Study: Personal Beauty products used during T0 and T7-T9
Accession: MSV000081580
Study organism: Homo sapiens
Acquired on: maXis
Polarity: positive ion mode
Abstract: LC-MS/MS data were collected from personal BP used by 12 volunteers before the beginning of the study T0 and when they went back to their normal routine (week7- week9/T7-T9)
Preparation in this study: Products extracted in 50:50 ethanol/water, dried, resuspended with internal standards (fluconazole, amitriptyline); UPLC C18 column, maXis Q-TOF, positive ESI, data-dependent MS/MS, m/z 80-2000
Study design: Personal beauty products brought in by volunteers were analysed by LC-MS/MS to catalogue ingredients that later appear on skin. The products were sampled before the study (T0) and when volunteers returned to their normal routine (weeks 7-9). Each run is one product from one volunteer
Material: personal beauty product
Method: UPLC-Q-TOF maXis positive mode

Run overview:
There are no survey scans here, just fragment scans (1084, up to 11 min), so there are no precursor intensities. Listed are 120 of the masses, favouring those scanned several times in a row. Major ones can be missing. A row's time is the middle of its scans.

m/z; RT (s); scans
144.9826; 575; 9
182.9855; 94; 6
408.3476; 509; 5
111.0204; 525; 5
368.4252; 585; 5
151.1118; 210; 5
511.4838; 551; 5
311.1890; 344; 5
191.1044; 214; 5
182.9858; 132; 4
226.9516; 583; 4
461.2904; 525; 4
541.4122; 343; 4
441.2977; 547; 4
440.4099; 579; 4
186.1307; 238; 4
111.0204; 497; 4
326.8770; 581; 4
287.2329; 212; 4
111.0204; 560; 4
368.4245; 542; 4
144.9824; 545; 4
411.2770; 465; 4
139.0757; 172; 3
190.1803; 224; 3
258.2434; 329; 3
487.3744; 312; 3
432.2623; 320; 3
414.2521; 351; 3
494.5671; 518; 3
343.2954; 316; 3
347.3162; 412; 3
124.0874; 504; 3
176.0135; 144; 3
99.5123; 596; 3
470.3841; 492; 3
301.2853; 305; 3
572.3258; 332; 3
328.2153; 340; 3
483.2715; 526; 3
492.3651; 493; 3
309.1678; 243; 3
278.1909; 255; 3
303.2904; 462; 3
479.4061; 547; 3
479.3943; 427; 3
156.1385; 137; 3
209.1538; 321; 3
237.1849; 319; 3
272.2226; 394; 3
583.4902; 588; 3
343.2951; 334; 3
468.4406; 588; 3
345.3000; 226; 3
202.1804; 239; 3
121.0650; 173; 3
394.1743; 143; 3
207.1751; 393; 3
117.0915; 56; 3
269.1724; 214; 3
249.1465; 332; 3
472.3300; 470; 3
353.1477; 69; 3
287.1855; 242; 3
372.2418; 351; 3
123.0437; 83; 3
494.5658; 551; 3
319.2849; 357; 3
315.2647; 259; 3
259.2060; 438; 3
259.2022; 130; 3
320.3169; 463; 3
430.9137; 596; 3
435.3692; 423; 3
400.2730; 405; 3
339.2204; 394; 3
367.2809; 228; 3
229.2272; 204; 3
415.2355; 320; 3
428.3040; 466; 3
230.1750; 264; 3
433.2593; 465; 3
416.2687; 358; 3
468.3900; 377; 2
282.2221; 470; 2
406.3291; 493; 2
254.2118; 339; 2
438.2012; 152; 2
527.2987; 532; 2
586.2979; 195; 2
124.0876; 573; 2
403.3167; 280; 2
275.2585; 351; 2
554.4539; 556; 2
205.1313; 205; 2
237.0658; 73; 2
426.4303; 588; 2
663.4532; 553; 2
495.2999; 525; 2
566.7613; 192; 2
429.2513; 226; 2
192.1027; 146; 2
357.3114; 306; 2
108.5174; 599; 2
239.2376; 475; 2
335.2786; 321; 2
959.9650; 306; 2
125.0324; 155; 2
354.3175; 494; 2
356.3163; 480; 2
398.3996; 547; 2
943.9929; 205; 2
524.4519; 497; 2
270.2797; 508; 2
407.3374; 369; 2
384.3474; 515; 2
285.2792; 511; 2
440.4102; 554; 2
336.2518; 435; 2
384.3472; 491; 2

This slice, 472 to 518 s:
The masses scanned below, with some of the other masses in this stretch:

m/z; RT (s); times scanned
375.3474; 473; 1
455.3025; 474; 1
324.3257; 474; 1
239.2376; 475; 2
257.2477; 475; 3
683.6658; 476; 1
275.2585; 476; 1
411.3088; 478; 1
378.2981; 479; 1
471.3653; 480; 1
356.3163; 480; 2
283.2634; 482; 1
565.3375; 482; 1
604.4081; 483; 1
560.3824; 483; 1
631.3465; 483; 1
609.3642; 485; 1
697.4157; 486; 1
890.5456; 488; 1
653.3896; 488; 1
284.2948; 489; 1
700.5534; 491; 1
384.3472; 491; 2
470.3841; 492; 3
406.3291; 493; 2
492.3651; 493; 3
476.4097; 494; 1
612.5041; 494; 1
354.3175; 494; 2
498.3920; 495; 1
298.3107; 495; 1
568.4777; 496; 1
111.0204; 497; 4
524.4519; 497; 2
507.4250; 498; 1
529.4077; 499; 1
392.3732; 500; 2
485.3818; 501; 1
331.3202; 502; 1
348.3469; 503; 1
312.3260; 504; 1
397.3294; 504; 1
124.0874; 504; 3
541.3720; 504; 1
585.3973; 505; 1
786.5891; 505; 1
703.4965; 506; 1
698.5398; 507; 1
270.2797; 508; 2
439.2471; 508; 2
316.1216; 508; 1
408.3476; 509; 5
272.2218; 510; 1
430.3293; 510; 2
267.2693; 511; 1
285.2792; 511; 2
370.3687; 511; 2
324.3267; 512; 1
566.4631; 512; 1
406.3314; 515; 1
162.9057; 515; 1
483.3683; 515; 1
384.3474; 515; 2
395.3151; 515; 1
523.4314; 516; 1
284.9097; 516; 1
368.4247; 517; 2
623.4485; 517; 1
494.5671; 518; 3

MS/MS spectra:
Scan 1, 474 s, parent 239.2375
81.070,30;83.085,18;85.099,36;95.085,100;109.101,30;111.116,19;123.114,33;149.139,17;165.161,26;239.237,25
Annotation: The ion is C16H31O+. This scan alone may not settle the call.

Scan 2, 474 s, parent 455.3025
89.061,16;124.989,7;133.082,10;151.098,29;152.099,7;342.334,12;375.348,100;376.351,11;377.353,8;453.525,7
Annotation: Ion C22H47O7S+, likely [M+H]+ of C22H46O7S; structure open. (p = 0.91). Likely class: Organic sulfuric acids and derivatives. This scan alone may not settle the call.
Candidates for C22H46O7S [M+H]+, with the chance of each:
  2-[2-(2-hexadecoxyethoxy)ethoxy]ethyl hydrogen sulfate, CCCCCCCCCCCCCCCCOCCOCCOCCOS(=O)(=O)O 42%
  not listed 58%
Peak assignments:
  89.061: C4H9O2+
  124.989: C2H5O4S+
  151.098: C6H15O4+
  375.348: C22H47O4+ loss of SO3

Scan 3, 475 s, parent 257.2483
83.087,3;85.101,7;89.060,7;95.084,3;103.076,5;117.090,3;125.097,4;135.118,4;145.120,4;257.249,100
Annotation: [M+H]+ of C16H32O2; probably Palmitic acid, CCCCCCCCCCCCCCCC(=O)O or a near isomer. (p = 0.80). Likely class: Fatty Acyls.
Candidates for C16H32O2 [M+H]+, with the chance of each:
  Palmitic acid, CCCCCCCCCCCCCCCC(=O)O 29%
  Methyl pentadecanoate, CCCCCCCCCCCCCCC(=O)OC 17%
  not listed 54%
Peak assignments:
  83.087: C6H11+
  85.101: C6H13+
  95.084: C7H11+
  103.076: C5H11O2+
  117.090: C6H13O2+
  125.097: C8H13O+
  135.118: C10H15+
  257.249: precursor

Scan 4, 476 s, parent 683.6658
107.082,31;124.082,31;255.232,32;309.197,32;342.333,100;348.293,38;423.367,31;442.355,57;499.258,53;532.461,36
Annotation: Tentative composition C42H87N2O4+. This ion alone may not settle the call. Much of the strong signal is not assigned to this ion.

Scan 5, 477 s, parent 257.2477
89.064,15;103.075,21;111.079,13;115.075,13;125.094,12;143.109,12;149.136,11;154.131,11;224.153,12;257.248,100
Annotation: Ion C16H33O2+, likely [M+H]+ of C16H32O2; structure open.

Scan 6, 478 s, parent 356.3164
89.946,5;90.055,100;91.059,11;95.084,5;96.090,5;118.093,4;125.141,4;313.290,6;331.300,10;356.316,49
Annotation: [M+H]+ of C21H41NO3; a weak lead is N-Stearoyl alanine, CCCCCCCCCCCCCCCCCC(=O)NC(C)C(=O)O or something close to it. (p = 0.57). Likely class: Carboxylic acids and derivatives.
Candidates for C21H41NO3 [M+H]+, with the chance of each:
  N-Stearoyl alanine, CCCCCCCCCCCCCCCCCC(=O)NC(C)C(=O)O 19%
  3-(octadecanoylamino)propanoic acid, CCCCCCCCCCCCCCCCCC(=O)NCCC(=O)O 4%
  not listed 77%
Peak assignments:
  90.055: C3H8NO2+
  95.084: C7H11+
  356.316: precursor

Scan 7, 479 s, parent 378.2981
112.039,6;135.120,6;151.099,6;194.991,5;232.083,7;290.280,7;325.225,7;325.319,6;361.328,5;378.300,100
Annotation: Appears at about the same time as scan 6, and together they fit one molecule, C21H41NO3, as [M+H]+ there and [M+Na]+ here. The ion is then C21H41NNaO3+.

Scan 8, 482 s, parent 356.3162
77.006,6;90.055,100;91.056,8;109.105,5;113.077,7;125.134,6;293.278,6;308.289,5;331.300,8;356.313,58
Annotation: [M+H]+ of C21H41NO3; a weak lead is N-Stearoyl alanine, CCCCCCCCCCCCCCCCCC(=O)NC(C)C(=O)O or something close to it. (p = 0.57).
Candidates for C21H41NO3 [M+H]+, with the chance of each:
  N-Stearoyl alanine, CCCCCCCCCCCCCCCCCC(=O)NC(C)C(=O)O 21%
  2-[methyl(octadecanoyl)amino]acetic acid, CCCCCCCCCCCCCCCCCC(=O)N(C)CC(=O)O 6%
  not listed 73%
Peak assignments:
  90.055: C3H8NO2+
  356.313: precursor

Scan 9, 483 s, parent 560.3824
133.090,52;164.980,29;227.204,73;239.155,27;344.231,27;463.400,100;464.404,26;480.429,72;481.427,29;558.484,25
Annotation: Tentative composition C29H54NO9+. The call may need more than this one scan. Much of the strong signal is not assigned to this ion.

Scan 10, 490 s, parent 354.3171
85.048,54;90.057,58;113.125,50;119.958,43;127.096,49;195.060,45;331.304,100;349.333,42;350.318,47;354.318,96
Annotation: No annotation.

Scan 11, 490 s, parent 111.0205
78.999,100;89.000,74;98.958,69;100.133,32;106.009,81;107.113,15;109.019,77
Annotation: Tentative composition C2H8O3P+. This scan alone may not settle the call. Much of the strong signal is not assigned to this ion.

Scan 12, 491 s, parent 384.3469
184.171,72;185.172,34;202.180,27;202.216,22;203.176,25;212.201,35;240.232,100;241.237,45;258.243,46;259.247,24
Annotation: The ion is C23H46NO3+. (p = 0.91).
Peak assignments:
  184.171: C11H22NO+
  202.180: C11H24NO2+
  202.216: C12H28NO+
  212.201: C13H26NO+
  240.232: C15H30NO+
  258.243: C15H32NO2+

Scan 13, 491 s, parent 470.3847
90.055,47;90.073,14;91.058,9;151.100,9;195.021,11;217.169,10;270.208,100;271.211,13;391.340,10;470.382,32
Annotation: Ion C27H52NO5+, likely [M+H]+ of C27H51NO5; structure open. (p = 0.89). Likely class: Carboxylic acids and derivatives. This scan alone may not settle the call.
Peak assignments:
  90.055: C3H8NO2+
  270.208: C15H28NO3+
  391.340: C22H47O5+ loss of C5H5N
  470.382: precursor

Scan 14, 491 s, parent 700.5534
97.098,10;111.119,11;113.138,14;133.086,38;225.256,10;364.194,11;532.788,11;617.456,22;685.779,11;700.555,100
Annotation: Tentative composition C36H78NO11+. This scan alone may not settle the call.

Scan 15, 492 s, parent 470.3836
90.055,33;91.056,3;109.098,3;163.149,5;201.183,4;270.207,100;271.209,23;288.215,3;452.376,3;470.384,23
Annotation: Ion C27H52NO5+, likely [M+H]+ of C27H51NO5; structure open. (p = 0.88).
Peak assignments:
  90.055: C3H8NO2+
  163.149: C12H19+
  201.183: C12H25O2+
  270.207: C15H28NO3+
  470.384: precursor

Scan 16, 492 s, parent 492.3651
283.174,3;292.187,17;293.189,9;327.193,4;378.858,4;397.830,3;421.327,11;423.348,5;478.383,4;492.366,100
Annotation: Elutes with scan 13, and together they fit one molecule, C27H51NO5, as [M+H]+ there and [M+Na]+ here. So this ion is probably C27H51NNaO5+.

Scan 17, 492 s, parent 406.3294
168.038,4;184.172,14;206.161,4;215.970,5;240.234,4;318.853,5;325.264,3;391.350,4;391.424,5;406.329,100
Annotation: Tentative composition C23H45NNaO3+. This ion alone may not settle the call.

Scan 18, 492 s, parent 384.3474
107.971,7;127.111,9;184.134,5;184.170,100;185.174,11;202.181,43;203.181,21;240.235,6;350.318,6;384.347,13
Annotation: Ion C23H46NO3+, likely [M+H]+ of C23H45NO3; structure open. (p = 0.82). Likely class: Fatty Acyls.
Candidates for C23H45NO3 [M+H]+, with the chance of each:
  11-(dodecanoylamino)undecanoic acid, CCCCCCCCCCCC(=O)NCCCCCCCCCCC(=O)O 46%
  not listed 54%
Peak assignments:
  127.111: C8H15O+
  184.134: C10H18NO2+
  184.170: C11H22NO+
  202.181: C11H24NO2+
  384.347: precursor

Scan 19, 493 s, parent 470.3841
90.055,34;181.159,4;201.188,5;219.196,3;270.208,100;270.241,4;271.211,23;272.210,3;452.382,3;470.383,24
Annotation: Ranked ion formulas (unconfirmed): C27H52NO5+ 0.60. Under C27H52NO5+: assigned ions: 270.208 C15H28NO3+, 181.159 C12H21O+, 90.055 C3H8NO2+.

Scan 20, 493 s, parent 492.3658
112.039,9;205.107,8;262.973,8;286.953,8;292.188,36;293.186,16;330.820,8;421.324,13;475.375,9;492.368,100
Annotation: Elutes with scan 13, and the two masses fit one molecule, C27H51NO5, as [M+H]+ there and [M+Na]+ here. That would make the ion C27H51NNaO5+.

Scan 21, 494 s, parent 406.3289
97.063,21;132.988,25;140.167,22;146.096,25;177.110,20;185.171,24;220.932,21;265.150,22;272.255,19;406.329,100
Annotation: Elutes with scan 18, and the two masses fit one molecule, C23H45NO3, as [M+H]+ there and [M+Na]+ here. That would make the ion C23H45NNaO3+.

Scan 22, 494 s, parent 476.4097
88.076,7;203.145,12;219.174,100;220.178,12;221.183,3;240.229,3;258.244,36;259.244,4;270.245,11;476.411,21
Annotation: Tentative composition C30H54NO3+. (p = 0.63).
Peak assignments:
  88.076: C4H10NO+
  219.174: C15H23O+
  258.244: C15H32NO2+
  270.245: C16H32NO2+
  476.411: precursor

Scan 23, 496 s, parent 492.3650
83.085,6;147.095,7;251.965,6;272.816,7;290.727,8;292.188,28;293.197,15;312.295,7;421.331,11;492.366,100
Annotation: Appears at about the same time as scan 13, and the two masses fit one molecule, C27H51NO5, as [M+H]+ there and [M+Na]+ here. So this ion is probably C27H51NNaO5+.

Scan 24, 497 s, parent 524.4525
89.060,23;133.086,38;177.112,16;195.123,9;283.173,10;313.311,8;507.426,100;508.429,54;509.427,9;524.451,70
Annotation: Tentative composition C28H62NO7+. (p = 0.57).
Candidates for C28H58O7 [M+NH4]+, with the chance of each:
  CCCCCCCCCCCCCCCCOCCOCCOCCOCCOCCOCCO 45%
  not listed 55%
Peak assignments:
  195.123: C8H19O5+
  283.173: C12H27O7+
  507.426: C28H59O7+ loss of NH3
  524.451: precursor

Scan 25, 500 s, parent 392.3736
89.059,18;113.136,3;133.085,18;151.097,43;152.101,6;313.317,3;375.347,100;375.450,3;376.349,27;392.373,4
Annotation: Ion C22H50NO4+, likely [M+NH4]+ of C22H46O4; structure open. (p = 0.87).
Candidates for C22H46O4 [M+NH4]+, with the chance of each:
  2-[2-(2-hexadecoxyethoxy)ethoxy]ethanol, CCCCCCCCCCCCCCCCOCCOCCOCCO 46%
  not listed 54%
Peak assignments:
  151.097: C6H15O4+
  375.347: C22H47O4+ loss of NH3
  392.373: precursor

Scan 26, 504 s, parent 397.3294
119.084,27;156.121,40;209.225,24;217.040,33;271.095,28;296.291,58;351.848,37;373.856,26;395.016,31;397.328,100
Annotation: Comes out with scan 25, and together they fit one molecule, C22H46O4, as [M+NH4]+ there and [M+Na]+ here. So this ion is probably C22H46NaO4+.

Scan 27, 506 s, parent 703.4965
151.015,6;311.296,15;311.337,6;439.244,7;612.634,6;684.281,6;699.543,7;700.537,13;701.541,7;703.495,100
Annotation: Tentative composition C36H72NaO11+. This ion alone may not settle the call.

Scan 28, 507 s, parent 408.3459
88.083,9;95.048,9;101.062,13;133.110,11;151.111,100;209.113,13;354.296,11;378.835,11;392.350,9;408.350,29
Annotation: Ranked ion formulas (unconfirmed): C25H46NO3+ 0.27.

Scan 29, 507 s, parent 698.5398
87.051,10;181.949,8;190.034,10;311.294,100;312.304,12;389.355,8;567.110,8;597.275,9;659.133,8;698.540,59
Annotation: Ion C36H76NO11+, likely [M+NH4]+ of C36H72O11; structure open. (p = 0.74).
Candidates for C36H72O11 [M+NH4]+, with the chance of each:
  CCCCCCCCCCCCCCCCCC(=O)OCCOCCOCCOCCOCCOCCOCCOCCOCCO 46%
  not listed 54%
Peak assignments:
  190.034: C6H8NO6+
  311.294: C20H39O2+
  698.540: precursor

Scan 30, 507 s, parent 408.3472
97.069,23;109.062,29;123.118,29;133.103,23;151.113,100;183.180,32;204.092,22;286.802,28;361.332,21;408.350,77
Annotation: Tentative composition C25H46NO3+. Much of the strong signal is not assigned to this ion.

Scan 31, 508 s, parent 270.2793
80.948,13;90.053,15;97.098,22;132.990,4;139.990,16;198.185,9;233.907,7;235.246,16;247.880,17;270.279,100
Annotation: Tentative composition C17H36NO+. This scan alone may not settle the call.

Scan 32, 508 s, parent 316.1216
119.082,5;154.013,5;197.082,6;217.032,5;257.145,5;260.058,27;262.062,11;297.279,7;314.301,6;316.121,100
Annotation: Tentatively Bumetrizole, Cc1cc(-n2nc3ccc(Cl)cc3n2)c(O)c(C(C)(C)C)c1 (C17H18ClN3O, [M+H]+).

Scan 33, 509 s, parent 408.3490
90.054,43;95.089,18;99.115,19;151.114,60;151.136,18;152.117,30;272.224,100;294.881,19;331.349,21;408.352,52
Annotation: Small ions: 90.054 C3H8NO2+.

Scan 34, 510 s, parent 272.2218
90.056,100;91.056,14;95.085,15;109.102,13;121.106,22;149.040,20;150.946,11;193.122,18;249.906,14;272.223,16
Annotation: Ion C15H30NO3+, likely [M+H]+ of C15H29NO3; structure open. (p = 0.84).
Candidates for C15H29NO3 [M+H]+, with the chance of each:
  2-(dodecanoylamino)propanoic acid, CCCCCCCCCCCC(=O)NC(C)C(=O)O 12%
  N-Dodecanoyl-N-methylglycine, CCCCCCCCCCCC(=O)N(C)CC(=O)O 7%
  not listed 81%
Peak assignments:
  90.056: C3H8NO2+
  95.085: C7H11+
  109.102: C8H13+
  272.223: precursor

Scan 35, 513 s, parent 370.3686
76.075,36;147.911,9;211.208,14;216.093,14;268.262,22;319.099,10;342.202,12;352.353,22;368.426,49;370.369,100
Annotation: Tentative composition C23H48NO2+. This scan alone may not settle the call.

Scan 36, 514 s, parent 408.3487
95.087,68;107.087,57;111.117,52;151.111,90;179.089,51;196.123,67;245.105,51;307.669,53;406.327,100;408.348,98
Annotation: Small ions: 111.117 C8H15+, 107.087 C8H11+.

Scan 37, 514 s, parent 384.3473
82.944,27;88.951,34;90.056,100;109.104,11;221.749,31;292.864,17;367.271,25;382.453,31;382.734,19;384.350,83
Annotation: Tentative composition C23H46NO3+.

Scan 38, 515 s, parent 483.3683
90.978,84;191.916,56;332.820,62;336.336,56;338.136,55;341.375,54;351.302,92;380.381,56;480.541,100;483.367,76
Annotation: Tentative composition C26H52NaO6+. This ion alone may not settle the call. Much of the strong signal is not assigned to this ion.

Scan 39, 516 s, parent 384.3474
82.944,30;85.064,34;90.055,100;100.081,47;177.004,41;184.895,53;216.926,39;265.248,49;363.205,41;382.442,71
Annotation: Tentative composition C23H46NO3+.

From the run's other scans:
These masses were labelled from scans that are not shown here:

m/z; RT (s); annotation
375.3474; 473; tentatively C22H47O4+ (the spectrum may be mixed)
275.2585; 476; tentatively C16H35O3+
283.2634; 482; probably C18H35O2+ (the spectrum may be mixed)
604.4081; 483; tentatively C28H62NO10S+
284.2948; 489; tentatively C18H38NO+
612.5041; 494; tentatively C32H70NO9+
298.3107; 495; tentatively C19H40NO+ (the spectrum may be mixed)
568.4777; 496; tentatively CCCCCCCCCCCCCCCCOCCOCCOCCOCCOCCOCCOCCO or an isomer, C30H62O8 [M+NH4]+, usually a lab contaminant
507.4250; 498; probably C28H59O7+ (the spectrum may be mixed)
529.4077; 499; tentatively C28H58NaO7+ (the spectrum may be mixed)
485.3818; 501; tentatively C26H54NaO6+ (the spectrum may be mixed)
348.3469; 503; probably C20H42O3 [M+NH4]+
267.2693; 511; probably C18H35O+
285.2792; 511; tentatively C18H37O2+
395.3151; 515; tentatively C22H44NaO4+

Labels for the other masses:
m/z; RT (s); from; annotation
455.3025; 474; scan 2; probably C22H46O7S [M+H]+
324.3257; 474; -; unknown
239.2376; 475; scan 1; probably C16H31O+
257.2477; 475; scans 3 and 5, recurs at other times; likely Palmitic acid or an isomer, C16H32O2 [M+H]+ (perhaps background, or a peak's tail)
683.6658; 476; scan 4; tentatively C42H87N2O4+ (the spectrum may be mixed)
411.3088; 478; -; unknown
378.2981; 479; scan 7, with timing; probably [M+Na]+ of the molecule that gives 356.3163 (tentatively N-Stearoyl alanine or an isomer)
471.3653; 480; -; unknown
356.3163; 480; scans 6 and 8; tentatively N-Stearoyl alanine or an isomer, C21H41NO3 [M+H]+
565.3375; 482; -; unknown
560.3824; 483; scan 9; tentatively C29H54NO9+ (the spectrum may be mixed)
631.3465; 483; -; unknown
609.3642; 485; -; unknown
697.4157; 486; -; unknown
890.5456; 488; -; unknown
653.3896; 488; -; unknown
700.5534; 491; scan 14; tentatively C36H78NO11+
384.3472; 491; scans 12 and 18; probably C23H45NO3 [M+H]+
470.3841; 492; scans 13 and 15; probably C27H51NO5 [M+H]+
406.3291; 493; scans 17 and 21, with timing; probably [M+Na]+ of the molecule that gives 384.3472 (C23H45NO3)
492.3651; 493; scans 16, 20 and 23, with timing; probably [M+Na]+ of the molecule that gives 470.3841 (C27H51NO5)
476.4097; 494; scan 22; tentatively C30H54NO3+
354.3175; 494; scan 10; unknown
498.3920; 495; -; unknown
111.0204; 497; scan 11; tentatively C2H8O3P+ (the spectrum may be mixed)
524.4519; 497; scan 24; tentatively C28H62NO7+
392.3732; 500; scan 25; probably C22H46O4 [M+NH4]+
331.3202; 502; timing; probably [M+H]+ of the molecule that gives 348.3469 (C20H42O3)
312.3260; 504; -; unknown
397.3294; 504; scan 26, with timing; probably [M+Na]+ of the molecule that gives 392.3732 (C22H46O4)
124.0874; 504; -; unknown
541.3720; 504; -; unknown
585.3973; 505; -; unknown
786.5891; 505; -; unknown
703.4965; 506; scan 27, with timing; probably [M+Na]+ of the molecule that gives 698.5398 (C36H72O11)
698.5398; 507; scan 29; probably C36H72O11 [M+NH4]+
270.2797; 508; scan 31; tentatively C17H36NO+
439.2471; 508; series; likely an ethoxylated polymer, one of a series with steps of C2H4O
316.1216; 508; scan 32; tentatively Bumetrizole, C17H18ClN3O [M+H]+, usually a lab contaminant
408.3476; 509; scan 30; tentatively C25H46NO3+ (the spectrum may be mixed)
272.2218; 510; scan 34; probably C15H29NO3 [M+H]+
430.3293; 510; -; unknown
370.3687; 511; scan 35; tentatively C23H48NO2+
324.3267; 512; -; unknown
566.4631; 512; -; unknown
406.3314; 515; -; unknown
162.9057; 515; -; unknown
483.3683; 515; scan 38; tentatively C26H52NaO6+ (the spectrum may be mixed)
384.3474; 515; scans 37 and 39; tentatively C23H46NO3+
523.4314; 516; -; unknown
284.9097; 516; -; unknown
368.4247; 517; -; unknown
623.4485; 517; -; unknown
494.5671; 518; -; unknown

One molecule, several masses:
- At 480 s, 2 masses probably come from one molecule, tentatively N-Stearoyl alanine or an isomer (C21H41NO3): 356.3163 [M+H]+ and 378.2981 [M+Na]+.
- At 491 s, 2 masses probably come from one molecule, C23H45NO3: 384.3472 [M+H]+ and 406.3291 [M+Na]+.
- At 492 s, 2 masses probably come from one molecule, C27H51NO5: 470.3841 [M+H]+ and 492.3651 [M+Na]+.
- At 500 s, 2 masses probably come from one molecule, C22H46O4: 392.3732 [M+NH4]+ and 397.3294 [M+Na]+.
- At 503 s, 2 masses probably come from one molecule, C20H42O3: 348.3469 [M+NH4]+ and 331.3202 [M+H]+.
- At 507 s, 2 masses probably come from one molecule, C36H72O11: 698.5398 [M+NH4]+ and 703.4965 [M+Na]+.